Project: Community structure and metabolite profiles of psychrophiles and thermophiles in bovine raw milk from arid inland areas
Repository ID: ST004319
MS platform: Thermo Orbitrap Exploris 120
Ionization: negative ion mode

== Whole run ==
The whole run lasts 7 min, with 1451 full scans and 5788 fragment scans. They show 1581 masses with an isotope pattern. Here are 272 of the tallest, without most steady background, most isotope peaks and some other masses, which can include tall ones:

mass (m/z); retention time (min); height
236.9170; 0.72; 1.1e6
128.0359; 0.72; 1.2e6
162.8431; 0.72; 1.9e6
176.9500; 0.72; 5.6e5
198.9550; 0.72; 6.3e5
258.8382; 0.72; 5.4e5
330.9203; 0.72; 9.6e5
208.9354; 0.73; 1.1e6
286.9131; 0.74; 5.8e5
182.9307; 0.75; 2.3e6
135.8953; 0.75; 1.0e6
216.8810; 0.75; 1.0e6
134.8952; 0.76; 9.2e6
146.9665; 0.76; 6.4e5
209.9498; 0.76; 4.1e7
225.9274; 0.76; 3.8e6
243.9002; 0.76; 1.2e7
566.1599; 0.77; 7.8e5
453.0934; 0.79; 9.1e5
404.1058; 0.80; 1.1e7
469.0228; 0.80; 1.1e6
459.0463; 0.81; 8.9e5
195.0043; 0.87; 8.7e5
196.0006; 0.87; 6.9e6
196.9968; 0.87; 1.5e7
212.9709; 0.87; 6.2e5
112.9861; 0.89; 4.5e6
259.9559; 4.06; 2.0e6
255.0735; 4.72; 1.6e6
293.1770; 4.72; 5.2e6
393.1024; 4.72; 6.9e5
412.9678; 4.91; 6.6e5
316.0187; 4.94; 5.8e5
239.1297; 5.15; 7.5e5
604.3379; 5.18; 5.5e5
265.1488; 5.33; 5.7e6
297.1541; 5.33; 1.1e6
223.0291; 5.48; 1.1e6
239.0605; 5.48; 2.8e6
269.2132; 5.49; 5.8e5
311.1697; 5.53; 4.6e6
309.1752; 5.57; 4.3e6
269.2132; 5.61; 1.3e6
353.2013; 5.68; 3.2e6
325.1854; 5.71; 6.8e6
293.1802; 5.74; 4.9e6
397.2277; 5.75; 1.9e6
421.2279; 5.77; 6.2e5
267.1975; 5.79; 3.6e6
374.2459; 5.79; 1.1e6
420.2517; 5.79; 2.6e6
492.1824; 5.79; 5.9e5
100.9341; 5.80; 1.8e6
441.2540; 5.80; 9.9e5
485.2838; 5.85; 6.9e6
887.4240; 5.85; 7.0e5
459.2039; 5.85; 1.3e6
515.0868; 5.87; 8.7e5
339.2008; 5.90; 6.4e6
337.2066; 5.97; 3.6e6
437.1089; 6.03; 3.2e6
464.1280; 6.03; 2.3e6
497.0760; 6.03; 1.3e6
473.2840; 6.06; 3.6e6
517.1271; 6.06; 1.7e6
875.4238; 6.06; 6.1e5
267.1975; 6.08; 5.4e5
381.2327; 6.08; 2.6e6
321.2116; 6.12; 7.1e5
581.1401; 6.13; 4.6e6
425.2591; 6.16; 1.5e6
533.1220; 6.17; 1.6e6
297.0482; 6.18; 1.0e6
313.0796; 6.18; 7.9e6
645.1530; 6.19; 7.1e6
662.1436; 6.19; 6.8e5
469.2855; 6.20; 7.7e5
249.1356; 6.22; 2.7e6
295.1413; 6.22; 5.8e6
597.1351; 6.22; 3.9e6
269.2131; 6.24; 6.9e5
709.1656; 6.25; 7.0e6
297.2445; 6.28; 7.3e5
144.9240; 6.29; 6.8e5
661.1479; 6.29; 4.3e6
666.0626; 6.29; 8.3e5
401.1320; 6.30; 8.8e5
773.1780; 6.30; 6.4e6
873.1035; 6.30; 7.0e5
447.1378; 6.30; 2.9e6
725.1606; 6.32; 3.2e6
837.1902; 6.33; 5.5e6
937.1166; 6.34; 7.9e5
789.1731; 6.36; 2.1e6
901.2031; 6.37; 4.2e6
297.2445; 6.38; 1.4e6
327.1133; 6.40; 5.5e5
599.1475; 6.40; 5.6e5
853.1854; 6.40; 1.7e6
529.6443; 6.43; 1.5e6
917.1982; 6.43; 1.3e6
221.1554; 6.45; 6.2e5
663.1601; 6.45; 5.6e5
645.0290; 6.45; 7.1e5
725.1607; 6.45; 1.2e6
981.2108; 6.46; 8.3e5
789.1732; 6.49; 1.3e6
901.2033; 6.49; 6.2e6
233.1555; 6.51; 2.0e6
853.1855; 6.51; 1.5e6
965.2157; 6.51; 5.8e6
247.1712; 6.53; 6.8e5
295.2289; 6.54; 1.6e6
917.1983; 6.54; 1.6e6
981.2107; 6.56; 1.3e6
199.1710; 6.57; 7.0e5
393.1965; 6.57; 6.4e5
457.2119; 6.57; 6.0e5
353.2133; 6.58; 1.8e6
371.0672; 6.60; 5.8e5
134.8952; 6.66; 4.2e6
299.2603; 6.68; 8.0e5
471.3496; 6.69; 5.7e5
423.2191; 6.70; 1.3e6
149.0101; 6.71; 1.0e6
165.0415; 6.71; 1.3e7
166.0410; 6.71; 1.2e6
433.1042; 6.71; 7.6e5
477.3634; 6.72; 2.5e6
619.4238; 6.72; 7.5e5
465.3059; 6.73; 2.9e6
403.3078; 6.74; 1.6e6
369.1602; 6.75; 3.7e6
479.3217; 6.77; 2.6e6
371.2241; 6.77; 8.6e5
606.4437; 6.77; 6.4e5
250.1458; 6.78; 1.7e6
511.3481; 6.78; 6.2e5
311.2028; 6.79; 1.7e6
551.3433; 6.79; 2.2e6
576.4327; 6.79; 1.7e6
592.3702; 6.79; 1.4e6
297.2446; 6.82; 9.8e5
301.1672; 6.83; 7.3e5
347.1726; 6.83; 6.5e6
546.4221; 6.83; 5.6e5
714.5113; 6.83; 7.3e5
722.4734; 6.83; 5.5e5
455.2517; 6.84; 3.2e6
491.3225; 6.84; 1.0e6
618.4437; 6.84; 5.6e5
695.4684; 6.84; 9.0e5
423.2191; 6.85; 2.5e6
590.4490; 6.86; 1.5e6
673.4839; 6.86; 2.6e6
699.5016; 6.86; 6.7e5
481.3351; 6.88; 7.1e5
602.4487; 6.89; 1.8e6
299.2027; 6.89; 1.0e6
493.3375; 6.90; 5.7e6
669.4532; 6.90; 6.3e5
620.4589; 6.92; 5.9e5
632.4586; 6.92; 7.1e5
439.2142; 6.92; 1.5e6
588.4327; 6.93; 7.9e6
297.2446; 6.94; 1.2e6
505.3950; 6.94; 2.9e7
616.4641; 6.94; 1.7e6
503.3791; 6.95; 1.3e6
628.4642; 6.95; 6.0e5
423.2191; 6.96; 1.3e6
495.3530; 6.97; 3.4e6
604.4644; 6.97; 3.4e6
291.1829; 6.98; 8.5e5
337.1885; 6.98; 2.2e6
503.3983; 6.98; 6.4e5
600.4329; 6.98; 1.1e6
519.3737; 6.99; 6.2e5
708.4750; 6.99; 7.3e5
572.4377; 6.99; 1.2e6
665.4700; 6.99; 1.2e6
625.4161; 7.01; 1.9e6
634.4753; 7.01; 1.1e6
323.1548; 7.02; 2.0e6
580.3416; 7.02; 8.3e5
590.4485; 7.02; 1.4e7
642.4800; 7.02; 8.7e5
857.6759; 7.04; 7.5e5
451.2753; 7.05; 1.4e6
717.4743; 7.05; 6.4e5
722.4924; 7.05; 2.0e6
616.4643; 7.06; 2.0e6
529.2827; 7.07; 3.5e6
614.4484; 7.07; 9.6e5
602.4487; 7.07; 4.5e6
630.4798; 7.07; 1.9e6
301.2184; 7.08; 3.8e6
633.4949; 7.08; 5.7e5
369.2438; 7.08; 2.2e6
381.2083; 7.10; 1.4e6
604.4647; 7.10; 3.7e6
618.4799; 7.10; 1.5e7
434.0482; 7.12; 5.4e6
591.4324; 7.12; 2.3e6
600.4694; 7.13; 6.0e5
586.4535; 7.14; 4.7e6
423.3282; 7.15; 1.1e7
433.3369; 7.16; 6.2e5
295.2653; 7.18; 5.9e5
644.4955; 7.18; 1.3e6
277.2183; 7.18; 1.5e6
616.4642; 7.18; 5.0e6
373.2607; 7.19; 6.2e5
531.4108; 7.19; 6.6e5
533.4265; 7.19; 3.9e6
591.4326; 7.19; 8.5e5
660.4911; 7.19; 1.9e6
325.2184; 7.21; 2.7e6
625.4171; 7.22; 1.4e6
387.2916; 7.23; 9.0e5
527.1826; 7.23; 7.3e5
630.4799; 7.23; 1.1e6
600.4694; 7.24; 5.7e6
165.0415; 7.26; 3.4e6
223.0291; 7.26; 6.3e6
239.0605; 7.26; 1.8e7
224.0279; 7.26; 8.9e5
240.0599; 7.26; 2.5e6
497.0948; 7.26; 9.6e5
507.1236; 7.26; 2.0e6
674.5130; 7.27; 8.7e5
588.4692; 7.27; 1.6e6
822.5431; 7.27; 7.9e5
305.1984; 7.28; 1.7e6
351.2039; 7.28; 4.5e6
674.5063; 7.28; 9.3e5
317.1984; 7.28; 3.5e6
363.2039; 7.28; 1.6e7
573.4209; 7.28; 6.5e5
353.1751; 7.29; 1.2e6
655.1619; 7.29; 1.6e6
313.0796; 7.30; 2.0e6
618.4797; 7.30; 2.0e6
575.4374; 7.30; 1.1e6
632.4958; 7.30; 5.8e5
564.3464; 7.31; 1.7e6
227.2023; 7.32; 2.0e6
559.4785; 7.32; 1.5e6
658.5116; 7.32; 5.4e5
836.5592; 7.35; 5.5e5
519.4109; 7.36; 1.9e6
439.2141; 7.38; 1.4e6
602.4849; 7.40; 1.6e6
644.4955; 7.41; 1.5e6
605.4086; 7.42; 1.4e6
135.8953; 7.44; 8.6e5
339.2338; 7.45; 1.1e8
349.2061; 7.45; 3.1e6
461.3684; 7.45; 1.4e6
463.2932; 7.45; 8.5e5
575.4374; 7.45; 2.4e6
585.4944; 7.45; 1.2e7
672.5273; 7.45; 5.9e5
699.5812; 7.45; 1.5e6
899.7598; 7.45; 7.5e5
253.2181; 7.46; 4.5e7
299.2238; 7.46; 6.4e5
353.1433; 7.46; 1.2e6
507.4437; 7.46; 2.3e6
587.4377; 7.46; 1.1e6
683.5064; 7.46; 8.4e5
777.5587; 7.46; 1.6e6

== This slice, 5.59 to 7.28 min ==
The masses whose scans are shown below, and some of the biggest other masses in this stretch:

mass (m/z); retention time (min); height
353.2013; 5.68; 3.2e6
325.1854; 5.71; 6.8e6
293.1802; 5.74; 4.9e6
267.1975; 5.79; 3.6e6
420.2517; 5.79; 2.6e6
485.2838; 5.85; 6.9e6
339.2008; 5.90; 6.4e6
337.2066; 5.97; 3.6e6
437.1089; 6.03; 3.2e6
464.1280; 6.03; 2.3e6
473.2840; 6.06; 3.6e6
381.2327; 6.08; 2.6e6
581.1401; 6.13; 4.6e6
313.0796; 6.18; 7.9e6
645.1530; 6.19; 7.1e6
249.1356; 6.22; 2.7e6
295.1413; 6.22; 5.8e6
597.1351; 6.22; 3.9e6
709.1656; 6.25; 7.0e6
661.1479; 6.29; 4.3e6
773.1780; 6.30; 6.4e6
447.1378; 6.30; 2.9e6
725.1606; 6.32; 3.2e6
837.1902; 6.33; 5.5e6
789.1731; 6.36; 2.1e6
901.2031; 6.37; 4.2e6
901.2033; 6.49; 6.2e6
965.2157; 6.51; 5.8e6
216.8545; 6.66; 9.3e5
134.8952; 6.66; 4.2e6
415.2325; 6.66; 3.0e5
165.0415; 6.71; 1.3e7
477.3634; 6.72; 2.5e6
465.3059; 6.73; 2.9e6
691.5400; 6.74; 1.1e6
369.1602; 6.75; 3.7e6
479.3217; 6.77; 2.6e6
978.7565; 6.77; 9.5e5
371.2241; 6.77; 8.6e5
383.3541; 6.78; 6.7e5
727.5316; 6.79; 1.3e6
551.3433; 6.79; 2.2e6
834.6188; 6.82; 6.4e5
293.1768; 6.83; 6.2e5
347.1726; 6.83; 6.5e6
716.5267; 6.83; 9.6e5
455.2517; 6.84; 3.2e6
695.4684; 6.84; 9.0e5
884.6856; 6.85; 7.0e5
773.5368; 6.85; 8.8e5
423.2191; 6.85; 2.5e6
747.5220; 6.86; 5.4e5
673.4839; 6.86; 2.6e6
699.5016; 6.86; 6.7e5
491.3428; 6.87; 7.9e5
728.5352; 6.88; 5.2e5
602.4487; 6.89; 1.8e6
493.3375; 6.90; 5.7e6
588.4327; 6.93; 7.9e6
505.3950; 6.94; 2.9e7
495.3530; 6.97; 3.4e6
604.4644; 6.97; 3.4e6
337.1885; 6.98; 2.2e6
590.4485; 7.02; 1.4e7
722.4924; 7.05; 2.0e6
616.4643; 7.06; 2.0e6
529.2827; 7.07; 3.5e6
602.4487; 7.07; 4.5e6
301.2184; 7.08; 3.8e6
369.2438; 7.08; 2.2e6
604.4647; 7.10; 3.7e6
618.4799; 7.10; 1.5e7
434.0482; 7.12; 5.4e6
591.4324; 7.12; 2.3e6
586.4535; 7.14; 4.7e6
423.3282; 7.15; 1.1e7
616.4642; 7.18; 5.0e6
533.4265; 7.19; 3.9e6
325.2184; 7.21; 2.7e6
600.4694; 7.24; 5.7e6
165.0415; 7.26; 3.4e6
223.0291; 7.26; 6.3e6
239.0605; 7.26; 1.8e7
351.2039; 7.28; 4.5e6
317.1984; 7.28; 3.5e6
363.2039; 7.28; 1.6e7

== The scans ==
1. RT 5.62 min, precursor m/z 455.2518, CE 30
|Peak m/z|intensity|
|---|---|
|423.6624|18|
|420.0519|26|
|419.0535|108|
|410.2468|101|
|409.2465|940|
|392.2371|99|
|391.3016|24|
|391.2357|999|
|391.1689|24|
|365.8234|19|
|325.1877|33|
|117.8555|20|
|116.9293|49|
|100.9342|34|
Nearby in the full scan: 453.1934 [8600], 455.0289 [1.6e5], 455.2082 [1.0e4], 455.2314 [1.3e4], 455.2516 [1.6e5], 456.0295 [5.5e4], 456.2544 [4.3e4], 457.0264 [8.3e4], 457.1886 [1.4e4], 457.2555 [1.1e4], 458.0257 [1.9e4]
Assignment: Precursor loses CH2O2 to 409.2465, CH2O2 + H2O to 391.2357. Formula candidates: C20H39O11- 0.73; C21H35N4O7- 0.17. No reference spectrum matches. The spectrum may be mixed.

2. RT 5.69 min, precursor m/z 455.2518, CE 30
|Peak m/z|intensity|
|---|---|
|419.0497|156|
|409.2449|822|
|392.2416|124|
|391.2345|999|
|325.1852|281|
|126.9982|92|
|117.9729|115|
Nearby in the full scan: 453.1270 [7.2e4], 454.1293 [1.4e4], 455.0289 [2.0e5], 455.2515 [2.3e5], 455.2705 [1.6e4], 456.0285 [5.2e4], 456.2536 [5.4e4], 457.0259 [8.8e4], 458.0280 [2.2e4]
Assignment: Precursor loses CH2O2 to 409.2449, CH2O2 + H2O to 391.2345. No formula scored well. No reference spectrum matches. The spectrum may be mixed.

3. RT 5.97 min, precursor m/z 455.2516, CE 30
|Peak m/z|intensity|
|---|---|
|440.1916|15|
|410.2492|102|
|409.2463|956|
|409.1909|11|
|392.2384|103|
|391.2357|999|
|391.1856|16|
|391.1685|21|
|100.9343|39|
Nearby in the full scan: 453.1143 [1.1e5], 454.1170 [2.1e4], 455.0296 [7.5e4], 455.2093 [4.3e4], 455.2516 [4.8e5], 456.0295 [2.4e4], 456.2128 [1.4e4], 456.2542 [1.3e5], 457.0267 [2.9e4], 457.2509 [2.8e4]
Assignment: Precursor loses CH2O2 to 409.2463, CH2O2 + H2O to 391.2357. No formula scored well. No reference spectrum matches.

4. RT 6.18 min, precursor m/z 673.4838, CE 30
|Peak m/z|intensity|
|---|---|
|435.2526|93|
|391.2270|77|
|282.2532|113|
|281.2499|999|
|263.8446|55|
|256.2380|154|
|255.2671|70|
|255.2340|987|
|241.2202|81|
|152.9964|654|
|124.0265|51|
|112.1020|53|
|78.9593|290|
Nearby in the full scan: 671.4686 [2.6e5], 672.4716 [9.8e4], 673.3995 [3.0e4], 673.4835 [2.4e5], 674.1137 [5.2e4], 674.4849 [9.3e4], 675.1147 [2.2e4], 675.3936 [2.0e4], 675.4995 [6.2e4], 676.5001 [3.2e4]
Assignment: Peaks explained: 435.2526 C21H40O7P-, 391.2270 C19H36O6P-, 281.2499 C18H33O2-, 255.2340 C16H31O2-, 152.9964 C3H6O5P-, 78.9593 O3P-. phosphatidic acid; PA 16:0_18:1; C37H71O8P; [M-H]-. Double-bond positions are not determined.

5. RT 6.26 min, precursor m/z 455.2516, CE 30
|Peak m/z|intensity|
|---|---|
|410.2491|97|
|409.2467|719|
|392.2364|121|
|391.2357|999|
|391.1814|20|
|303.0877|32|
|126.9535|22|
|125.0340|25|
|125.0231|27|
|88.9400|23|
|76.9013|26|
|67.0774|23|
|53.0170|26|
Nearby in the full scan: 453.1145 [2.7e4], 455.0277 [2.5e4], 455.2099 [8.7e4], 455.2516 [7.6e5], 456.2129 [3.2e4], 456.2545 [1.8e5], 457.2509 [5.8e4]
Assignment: Precursor loses CH2O2 to 409.2467, CH2O2 + H2O to 391.2357. Formula candidates: C21H35N4O7- 0.30; C23H40N2O3PS- 0.16. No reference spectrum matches.

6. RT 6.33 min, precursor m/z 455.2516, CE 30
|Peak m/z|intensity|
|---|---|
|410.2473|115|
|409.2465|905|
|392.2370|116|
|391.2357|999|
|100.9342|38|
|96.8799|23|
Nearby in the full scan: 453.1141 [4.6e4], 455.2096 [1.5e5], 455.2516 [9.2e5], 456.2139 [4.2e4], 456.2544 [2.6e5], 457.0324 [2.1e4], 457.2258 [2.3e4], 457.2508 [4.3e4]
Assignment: Precursor loses CH2O2 to 409.2465, CH2O2 + H2O to 391.2357. Formula candidates: C23H40N2O3PS- 0.11. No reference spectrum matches.

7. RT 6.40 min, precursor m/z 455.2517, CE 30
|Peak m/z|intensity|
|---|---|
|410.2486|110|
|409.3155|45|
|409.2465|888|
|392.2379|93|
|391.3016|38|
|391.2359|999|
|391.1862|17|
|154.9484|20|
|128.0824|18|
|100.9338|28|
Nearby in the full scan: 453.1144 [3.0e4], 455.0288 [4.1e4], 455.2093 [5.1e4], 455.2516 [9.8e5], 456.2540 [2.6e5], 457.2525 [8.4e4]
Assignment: Precursor loses CH2O2 to 409.2465, CH2O2 + H2O to 391.2359. Formula candidates: C23H40N2O3PS- 0.13. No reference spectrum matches.

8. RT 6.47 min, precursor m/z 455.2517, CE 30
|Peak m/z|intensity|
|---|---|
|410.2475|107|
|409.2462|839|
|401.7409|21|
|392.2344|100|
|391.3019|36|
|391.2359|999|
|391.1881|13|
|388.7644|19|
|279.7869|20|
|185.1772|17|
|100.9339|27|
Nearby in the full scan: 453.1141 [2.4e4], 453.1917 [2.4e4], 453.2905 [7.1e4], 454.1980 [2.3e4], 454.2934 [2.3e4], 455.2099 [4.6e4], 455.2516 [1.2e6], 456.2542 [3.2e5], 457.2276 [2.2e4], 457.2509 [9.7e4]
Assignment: Precursor loses CH2O2 to 409.2462, CH2O2 + H2O to 391.2359. Formula candidates: C21H35N4O7- 0.44. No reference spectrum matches.

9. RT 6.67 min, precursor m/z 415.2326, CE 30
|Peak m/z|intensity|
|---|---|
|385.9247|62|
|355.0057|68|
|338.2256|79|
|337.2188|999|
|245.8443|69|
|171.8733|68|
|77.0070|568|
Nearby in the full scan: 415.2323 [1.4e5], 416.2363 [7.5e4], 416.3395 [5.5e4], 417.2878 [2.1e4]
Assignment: Assigned ions: 337.2188 C23H29O2-, 77.0070 C2H5OS-. The ion is C25H35O3S-.

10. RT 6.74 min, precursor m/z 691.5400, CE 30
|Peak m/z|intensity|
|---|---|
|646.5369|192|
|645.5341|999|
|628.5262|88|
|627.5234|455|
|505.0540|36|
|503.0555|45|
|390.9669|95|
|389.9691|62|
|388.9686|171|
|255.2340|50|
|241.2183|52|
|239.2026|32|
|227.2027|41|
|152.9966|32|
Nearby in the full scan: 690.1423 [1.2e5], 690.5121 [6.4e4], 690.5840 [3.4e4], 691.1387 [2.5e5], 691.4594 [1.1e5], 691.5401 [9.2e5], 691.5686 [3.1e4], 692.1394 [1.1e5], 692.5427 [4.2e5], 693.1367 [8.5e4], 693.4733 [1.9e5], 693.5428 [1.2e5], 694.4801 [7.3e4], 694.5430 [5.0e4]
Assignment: Reads as inorganic or metal-containing ion.

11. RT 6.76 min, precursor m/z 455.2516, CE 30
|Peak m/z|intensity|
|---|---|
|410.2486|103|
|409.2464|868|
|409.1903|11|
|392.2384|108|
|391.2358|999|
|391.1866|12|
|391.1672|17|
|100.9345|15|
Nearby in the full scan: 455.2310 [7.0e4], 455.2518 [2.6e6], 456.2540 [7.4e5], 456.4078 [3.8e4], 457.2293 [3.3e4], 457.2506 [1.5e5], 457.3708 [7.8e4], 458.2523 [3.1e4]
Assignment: Precursor loses CH2O2 to 409.2464, CH2O2 + H2O to 391.2358. Formula candidates: C23H40N2O3PS- 0.11. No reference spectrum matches.

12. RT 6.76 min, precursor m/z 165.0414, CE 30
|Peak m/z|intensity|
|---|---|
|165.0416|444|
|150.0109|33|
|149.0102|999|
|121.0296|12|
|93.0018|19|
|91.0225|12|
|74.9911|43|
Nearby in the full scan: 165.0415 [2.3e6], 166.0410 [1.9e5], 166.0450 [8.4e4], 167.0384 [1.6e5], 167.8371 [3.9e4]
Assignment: Formula candidates: C6H13OS2- 0.76; C6H5N4O2- 0.09. The first would be C6H14OS2 as [M-H]-. If C6H13OS2-: fragments: 149.0102 C5H9OS2-, 74.9911 C2H3OS-. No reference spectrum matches.

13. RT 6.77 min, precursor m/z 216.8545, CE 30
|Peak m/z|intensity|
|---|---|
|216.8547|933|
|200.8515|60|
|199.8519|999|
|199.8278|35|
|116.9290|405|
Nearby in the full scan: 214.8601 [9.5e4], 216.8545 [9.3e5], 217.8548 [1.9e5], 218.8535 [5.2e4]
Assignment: Reads as inorganic or metal-containing ion.

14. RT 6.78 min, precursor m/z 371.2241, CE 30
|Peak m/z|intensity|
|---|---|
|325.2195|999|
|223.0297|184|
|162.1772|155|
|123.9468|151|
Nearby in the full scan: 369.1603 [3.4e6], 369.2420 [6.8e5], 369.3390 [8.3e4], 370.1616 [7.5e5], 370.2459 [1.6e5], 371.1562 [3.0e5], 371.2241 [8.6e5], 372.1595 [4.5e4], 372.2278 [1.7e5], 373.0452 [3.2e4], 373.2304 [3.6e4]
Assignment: The ion is C23H31O4-.

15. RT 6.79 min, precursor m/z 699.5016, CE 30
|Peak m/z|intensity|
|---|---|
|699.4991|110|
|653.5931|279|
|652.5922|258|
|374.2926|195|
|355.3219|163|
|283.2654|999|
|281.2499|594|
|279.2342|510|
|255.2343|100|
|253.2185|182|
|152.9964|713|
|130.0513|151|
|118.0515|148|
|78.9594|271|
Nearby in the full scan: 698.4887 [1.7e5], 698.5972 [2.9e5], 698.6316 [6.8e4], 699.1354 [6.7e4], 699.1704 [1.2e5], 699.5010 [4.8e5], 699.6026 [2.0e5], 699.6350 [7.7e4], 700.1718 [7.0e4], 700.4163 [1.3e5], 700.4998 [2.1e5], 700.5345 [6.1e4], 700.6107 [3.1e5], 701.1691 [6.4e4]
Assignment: No formula scored well. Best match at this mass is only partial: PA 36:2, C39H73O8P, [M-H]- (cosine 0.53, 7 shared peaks). The spectrum may be mixed.

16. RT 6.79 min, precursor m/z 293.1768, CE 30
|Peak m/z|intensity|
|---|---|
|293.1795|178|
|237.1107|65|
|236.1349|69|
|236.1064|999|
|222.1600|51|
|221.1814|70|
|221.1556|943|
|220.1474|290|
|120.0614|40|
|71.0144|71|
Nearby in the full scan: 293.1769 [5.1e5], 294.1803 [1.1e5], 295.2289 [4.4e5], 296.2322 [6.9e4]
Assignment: Fragment formulas: 221.1556 C14H21O2-, 71.0144 C3H3O2-. [M-H]- of C17H26O4; a weak lead is CC(C)(C)C1=CC(O)(CCC(=O)O)C=C(C(C)(C)C)C1=O or something close to it.
Candidates for C17H26O4 [M-H]-, with the chance of each:
  CC(C)(C)C1=CC(O)(CCC(=O)O)C=C(C(C)(C)C)C1=O, p=0.40
  2-(3,5-ditert-butyl-4-hydroxyphenoxy)propanoic acid, CC(Oc1cc(C(C)(C)C)c(O)c(C(C)(C)C)c1)C(=O)O, p=0.10
  other, p=0.50

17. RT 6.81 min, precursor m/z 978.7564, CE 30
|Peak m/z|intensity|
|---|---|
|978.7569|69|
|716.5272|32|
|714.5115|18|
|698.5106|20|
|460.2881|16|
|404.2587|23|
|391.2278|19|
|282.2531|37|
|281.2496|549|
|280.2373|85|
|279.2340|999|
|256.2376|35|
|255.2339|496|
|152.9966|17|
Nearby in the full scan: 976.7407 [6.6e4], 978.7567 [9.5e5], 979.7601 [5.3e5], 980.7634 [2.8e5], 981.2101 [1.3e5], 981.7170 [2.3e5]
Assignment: Peaks explained: 281.2496 C18H33O2-, 279.2340 C18H31O2-. C57H105NO9P-; most likely C57H106NO9P as [M-H]-. No structure assigned. Class: Glycerophospholipids.
Candidates for C57H106NO9P [M-H]-, with the chance of each:
  CCCCCC=CCC=CCCCCCCCC(=O)OC(COC(=O)CCCCCCCCCCCCCCC)COP(=O)(O)OCCNC(=O)CCCCCCCCCC=CCCCCCC, p=0.19
  other, p=0.81

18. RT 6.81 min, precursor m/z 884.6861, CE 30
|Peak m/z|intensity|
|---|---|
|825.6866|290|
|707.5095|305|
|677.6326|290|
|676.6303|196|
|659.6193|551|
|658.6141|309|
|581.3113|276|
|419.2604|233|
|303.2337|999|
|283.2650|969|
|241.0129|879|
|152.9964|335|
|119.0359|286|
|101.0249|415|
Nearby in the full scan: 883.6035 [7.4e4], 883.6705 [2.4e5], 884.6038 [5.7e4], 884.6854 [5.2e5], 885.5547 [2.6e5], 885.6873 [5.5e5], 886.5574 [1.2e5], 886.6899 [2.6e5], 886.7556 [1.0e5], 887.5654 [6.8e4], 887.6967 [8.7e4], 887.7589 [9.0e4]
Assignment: Fragment formulas: 825.6866 C49H93O9-, 659.6193 C40H83O6-, 658.6141 C43H80NO3-, 303.2337 C20H31O2-, 283.2650 C18H35O2-, 101.0249 C4H5O3-. Likely the lipid HexCer 42:2;O3 (C48H91NO9, [M+CH3COO]-).

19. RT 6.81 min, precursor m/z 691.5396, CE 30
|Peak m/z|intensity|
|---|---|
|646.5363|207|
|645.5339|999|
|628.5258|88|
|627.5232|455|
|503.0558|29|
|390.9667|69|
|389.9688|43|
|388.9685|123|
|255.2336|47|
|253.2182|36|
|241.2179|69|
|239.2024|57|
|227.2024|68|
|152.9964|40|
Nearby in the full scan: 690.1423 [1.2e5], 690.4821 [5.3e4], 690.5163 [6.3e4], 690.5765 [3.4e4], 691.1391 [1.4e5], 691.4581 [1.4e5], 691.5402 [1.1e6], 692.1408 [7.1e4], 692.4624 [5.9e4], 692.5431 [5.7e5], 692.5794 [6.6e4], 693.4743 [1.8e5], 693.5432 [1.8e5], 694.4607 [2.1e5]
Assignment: Reads as inorganic or metal-containing ion.

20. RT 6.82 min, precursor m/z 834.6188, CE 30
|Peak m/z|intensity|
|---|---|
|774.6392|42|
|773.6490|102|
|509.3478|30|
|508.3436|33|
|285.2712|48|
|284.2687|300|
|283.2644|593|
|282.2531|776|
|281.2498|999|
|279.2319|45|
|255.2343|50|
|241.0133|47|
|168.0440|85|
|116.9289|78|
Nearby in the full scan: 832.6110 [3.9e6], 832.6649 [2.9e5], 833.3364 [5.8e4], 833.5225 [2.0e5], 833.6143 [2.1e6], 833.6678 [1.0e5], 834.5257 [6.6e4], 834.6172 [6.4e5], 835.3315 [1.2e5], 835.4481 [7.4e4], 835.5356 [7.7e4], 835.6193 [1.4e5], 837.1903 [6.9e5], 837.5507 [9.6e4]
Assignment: Likely the lipid PC 36:1 (C44H86NO8P, [M+HCOO]-). What was isolated is the M+2 isotope of that ion.

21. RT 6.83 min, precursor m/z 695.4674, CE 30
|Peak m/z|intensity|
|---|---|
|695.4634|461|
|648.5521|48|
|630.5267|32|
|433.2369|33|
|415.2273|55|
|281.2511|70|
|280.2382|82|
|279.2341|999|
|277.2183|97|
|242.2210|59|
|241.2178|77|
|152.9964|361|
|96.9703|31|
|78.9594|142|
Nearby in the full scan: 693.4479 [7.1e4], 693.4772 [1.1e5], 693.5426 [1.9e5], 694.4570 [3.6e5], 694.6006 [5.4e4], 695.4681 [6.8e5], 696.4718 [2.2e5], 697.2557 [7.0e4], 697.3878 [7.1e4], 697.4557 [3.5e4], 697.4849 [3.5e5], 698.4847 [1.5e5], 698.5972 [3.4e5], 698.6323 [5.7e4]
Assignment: This mass peaks at the same time as that of scan 4, and together they fit one molecule, C37H71O8P, as [M-H]- there and [M+Na-2H]- here. Likely the lipid PA 34:1 (C37H71O8P, [M+Na-2H]-). This ion alone may not settle the call.

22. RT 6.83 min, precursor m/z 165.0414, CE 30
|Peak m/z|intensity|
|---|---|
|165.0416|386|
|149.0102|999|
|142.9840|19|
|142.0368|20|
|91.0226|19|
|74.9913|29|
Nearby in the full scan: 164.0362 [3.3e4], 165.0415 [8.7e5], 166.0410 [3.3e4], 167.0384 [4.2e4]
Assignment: Formula candidates: C6H13OS2- 0.71. The first would be C6H14OS2 as [M-H]-. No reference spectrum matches.

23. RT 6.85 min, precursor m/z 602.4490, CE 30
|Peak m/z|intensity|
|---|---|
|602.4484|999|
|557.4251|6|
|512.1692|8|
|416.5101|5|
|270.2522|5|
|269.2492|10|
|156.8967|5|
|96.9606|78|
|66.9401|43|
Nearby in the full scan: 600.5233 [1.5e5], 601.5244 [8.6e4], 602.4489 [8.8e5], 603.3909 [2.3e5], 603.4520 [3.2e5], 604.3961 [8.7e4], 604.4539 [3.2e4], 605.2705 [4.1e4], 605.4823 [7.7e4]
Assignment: Best ion formula, uncertain: C33H64NO6S-.
Candidates for C33H65NO6S [M-H]-, with the chance of each:
  CCCCCCCCCCCC=CC(O)C(CS(=O)(=O)O)NC(=O)C(O)CCCCCCCCCCCCCCC, p=0.12
  CCCCCCCCCCCCCCCCC=CC(O)C(CS(=O)(=O)O)NC(=O)C(O)CCCCCCCCCC, p=0.03
  CCCCCCCCCCC=CC(O)C(CS(=O)(=O)O)NC(=O)C(O)CCCCCCCCCCCCCCCC, p=0.03
  other, p=0.82

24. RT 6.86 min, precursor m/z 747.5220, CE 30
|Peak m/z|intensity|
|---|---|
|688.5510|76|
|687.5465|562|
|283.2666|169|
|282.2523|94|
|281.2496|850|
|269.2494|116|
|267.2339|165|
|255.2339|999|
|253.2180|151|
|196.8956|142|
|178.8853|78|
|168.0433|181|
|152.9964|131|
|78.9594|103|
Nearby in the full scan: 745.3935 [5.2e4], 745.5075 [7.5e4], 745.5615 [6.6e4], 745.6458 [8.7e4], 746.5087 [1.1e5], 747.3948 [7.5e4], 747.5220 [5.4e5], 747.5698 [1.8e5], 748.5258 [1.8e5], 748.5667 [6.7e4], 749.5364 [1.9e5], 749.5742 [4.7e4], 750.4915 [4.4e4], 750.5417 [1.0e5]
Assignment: Fragment formulas: 281.2496 C18H33O2-, 267.2339 C17H31O2-, 255.2339 C16H31O2-. phosphatidylglycerol (or its isomer BMP); PG 16:0_18:1; C40H77O10P; [M-H]-.

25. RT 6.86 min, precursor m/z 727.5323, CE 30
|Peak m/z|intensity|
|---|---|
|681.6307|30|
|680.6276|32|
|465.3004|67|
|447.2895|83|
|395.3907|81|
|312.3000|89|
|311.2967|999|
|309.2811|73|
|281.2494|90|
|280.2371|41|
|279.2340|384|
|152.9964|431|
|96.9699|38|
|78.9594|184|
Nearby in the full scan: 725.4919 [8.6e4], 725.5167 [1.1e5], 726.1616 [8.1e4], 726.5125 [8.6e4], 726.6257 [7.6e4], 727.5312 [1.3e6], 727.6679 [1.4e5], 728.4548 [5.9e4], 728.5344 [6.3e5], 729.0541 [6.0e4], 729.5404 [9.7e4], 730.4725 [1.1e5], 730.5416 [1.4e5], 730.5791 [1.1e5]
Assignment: Peaks explained: 447.2895 C23H44O6P-, 311.2967 C20H39O2-, 281.2494 C18H33O2-, 279.2340 C18H31O2-, 152.9964 C3H6O5P-, 78.9594 O3P-. Fragments are those of a phosphatidic acid. Mass fits PA 18:2_20:0, C41H77O8P, as [M-H]-. Double-bond positions are not determined.

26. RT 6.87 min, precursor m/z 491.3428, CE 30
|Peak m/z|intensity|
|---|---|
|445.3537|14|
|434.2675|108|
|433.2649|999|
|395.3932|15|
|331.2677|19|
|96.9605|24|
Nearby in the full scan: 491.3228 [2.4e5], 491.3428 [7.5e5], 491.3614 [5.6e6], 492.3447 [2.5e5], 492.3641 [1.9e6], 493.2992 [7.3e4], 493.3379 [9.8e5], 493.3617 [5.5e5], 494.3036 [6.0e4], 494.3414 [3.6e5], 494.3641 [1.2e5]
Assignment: Formula candidates: C26H51O6S- 0.21. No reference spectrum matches. The spectrum may be mixed.

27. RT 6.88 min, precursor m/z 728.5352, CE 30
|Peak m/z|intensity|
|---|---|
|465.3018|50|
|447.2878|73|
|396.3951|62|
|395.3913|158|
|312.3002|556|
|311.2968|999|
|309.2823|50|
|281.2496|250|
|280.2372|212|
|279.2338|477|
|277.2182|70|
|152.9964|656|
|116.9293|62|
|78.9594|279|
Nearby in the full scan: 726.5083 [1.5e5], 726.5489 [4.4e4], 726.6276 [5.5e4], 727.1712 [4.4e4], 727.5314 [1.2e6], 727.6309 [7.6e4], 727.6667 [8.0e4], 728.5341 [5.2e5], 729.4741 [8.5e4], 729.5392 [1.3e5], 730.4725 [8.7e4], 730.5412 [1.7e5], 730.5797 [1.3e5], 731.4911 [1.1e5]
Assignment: Likely the lipid PA 38:2 (C41H77O8P, [M-H]-). What was isolated is the M+1 isotope of that ion.

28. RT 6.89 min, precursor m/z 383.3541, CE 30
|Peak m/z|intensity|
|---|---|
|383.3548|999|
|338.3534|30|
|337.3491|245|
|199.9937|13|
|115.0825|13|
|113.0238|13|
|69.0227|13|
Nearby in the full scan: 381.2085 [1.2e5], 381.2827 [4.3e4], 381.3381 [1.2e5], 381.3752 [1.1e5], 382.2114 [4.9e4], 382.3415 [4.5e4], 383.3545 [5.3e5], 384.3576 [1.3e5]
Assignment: The ion is C24H47O3-. Class: Fatty Acyls.

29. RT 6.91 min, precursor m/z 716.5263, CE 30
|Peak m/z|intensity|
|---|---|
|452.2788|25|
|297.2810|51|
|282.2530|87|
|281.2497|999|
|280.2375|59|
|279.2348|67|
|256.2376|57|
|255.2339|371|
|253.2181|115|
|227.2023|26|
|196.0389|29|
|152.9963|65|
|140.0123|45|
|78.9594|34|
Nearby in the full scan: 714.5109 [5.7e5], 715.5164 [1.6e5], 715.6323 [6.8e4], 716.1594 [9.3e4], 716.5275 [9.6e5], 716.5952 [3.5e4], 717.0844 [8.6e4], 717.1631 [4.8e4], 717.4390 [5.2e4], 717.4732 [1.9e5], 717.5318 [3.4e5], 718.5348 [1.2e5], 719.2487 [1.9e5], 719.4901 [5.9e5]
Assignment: Fragments: 297.2810 C19H37O2-, 281.2497 C18H33O2-, 279.2348 C18H31O2-, 255.2339 C16H31O2-, 253.2181 C16H29O2-, 152.9963 C3H6O5P-. Fragments are those of a phosphatidylethanolamine. Mass fits PE 16:0_18:1, C39H76NO8P, as [M-H]-. Double-bond positions are not determined.

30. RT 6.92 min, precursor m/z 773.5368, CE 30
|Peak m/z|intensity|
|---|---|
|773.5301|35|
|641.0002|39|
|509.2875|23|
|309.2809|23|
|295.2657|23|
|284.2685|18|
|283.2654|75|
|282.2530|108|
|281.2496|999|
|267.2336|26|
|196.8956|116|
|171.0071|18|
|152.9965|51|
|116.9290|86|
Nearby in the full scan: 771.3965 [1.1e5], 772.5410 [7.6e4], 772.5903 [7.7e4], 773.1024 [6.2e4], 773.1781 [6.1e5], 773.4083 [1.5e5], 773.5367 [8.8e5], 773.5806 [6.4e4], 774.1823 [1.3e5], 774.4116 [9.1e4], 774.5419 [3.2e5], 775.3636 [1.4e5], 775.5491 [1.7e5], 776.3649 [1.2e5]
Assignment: Assigned ions: 283.2654 C18H35O2-, 281.2496 C18H33O2-, 152.9965 C3H6O5P-. The ion is C42H78O10P-. Class: Glycerophospholipids.

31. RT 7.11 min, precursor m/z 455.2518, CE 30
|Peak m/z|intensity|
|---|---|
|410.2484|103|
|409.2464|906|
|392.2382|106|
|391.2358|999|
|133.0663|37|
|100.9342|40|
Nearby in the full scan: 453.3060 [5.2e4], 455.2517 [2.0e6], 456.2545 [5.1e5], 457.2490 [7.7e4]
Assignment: Precursor loses CH2O2 to 409.2464, CH2O2 + H2O to 391.2358. Formula candidates: C23H40N2O3PS- 0.13. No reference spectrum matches.

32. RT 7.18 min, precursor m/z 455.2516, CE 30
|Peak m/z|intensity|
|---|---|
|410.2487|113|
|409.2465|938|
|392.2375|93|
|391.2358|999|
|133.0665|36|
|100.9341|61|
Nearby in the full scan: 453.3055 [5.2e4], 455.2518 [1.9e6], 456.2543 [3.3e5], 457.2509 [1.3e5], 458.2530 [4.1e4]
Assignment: Precursor loses CH2O2 to 409.2465, CH2O2 + H2O to 391.2358. No formula scored well. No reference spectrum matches.

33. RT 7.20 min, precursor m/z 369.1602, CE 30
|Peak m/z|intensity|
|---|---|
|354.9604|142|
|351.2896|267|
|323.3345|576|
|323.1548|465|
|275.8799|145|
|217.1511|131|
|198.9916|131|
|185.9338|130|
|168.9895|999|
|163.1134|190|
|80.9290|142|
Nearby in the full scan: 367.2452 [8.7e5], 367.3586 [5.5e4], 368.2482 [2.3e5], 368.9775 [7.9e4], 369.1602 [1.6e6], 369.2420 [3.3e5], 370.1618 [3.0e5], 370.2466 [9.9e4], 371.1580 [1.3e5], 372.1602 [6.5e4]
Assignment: Precursor loses CH2O2 to 323.1548. No formula scored well. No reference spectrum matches.

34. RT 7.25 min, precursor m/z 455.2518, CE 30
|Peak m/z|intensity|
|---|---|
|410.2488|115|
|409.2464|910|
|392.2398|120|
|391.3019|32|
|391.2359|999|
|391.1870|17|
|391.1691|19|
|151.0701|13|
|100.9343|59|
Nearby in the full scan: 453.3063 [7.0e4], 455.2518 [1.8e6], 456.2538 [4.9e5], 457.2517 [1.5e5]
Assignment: Precursor loses CH2O2 to 409.2464, CH2O2 + H2O to 391.2359. Formula candidates: C21H35N4O7- 0.56. If C21H35N4O7-: assigned product ions: 409.2464 C20H33N4O5-, 391.2359 C20H31N4O4-. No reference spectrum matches.

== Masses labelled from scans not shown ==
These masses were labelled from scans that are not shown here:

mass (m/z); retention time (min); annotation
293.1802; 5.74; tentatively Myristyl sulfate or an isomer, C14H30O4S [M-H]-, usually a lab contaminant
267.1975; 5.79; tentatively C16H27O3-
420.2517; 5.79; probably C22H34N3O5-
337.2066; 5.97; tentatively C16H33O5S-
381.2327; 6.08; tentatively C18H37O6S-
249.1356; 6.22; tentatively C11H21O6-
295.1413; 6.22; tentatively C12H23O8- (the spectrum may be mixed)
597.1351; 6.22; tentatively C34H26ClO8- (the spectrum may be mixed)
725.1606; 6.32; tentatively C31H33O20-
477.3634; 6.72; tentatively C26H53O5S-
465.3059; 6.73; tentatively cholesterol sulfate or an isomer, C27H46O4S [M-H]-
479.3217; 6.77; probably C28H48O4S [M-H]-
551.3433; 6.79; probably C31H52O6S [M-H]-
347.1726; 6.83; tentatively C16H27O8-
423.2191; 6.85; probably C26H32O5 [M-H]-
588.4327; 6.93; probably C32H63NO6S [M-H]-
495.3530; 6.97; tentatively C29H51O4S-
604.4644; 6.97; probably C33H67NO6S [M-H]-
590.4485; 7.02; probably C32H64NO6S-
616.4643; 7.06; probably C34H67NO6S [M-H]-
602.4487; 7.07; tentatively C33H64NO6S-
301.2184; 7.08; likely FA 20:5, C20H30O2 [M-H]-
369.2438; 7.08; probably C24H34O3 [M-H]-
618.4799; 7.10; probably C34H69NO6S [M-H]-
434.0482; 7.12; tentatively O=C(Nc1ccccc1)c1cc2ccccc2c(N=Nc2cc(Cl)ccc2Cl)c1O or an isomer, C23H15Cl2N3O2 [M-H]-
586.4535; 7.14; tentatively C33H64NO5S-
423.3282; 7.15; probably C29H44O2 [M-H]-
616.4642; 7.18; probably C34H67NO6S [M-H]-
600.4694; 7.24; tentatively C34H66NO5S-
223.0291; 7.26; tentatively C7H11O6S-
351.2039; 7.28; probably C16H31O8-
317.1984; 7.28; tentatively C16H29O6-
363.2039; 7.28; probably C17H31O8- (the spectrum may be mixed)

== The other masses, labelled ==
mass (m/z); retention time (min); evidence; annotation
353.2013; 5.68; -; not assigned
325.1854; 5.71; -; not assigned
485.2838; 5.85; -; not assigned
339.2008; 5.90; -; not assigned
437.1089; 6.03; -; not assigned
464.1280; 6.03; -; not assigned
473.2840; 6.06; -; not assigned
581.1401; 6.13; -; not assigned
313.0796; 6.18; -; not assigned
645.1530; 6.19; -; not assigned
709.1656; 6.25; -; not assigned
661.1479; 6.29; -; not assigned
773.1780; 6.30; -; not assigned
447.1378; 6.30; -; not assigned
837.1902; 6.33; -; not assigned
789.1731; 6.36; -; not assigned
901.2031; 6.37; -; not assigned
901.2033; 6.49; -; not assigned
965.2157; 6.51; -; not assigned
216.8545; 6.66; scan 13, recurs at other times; probably an inorganic or metal-containing ion (perhaps background, or a peak's tail)
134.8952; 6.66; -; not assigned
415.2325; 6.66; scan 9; C25H35O3S-
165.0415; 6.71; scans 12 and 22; not assigned
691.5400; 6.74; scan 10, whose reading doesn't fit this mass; not assigned
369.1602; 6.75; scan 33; not assigned
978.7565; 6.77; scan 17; probably C57H106NO9P [M-H]-
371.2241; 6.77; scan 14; C23H31O4-
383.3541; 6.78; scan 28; C24H47O3-
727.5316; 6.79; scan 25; PA 18:2_20:0, C41H77O8P [M-H]-
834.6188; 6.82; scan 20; perhaps an isotope peak of C45H87NO10P-
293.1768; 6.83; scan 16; tentatively CC(C)(C)C1=CC(O)(CCC(=O)O)C=C(C(C)(C)C)C1=O or an isomer, C17H26O4 [M-H]-, usually a lab contaminant
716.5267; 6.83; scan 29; PE 16:0_18:1, C39H76NO8P [M-H]-
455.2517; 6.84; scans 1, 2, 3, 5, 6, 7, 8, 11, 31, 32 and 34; not assigned
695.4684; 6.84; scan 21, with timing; probably [M+Na-2H]- of the molecule that gives 673.4839 (PA 16:0_18:1)
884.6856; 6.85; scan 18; likely HexCer 42:2;O3, C48H91NO9 [M+CH3COO]-
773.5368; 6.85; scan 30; C42H78O10P-
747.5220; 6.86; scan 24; PG 16:0_18:1 or its isomer BMP, C40H77O10P [M-H]-
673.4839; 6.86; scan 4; PA 16:0_18:1, C37H71O8P [M-H]-
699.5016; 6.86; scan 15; not assigned
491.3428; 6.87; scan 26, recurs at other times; not assigned (perhaps background, or a peak's tail)
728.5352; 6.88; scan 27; perhaps an isotope peak of C41H76O8P-
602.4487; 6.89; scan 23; tentatively C33H64NO6S-
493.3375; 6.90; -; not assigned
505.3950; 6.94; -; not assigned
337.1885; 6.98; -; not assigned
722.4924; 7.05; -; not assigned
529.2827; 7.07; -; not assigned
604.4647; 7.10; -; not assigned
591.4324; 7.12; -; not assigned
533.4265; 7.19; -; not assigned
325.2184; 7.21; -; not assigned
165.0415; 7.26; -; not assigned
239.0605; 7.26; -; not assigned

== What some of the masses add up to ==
- At 6.86 min, 2 masses probably come from one molecule, PA 16:0_18:1 (C37H71O8P): 673.4839 [M-H]- and 695.4684 [M+Na-2H]-.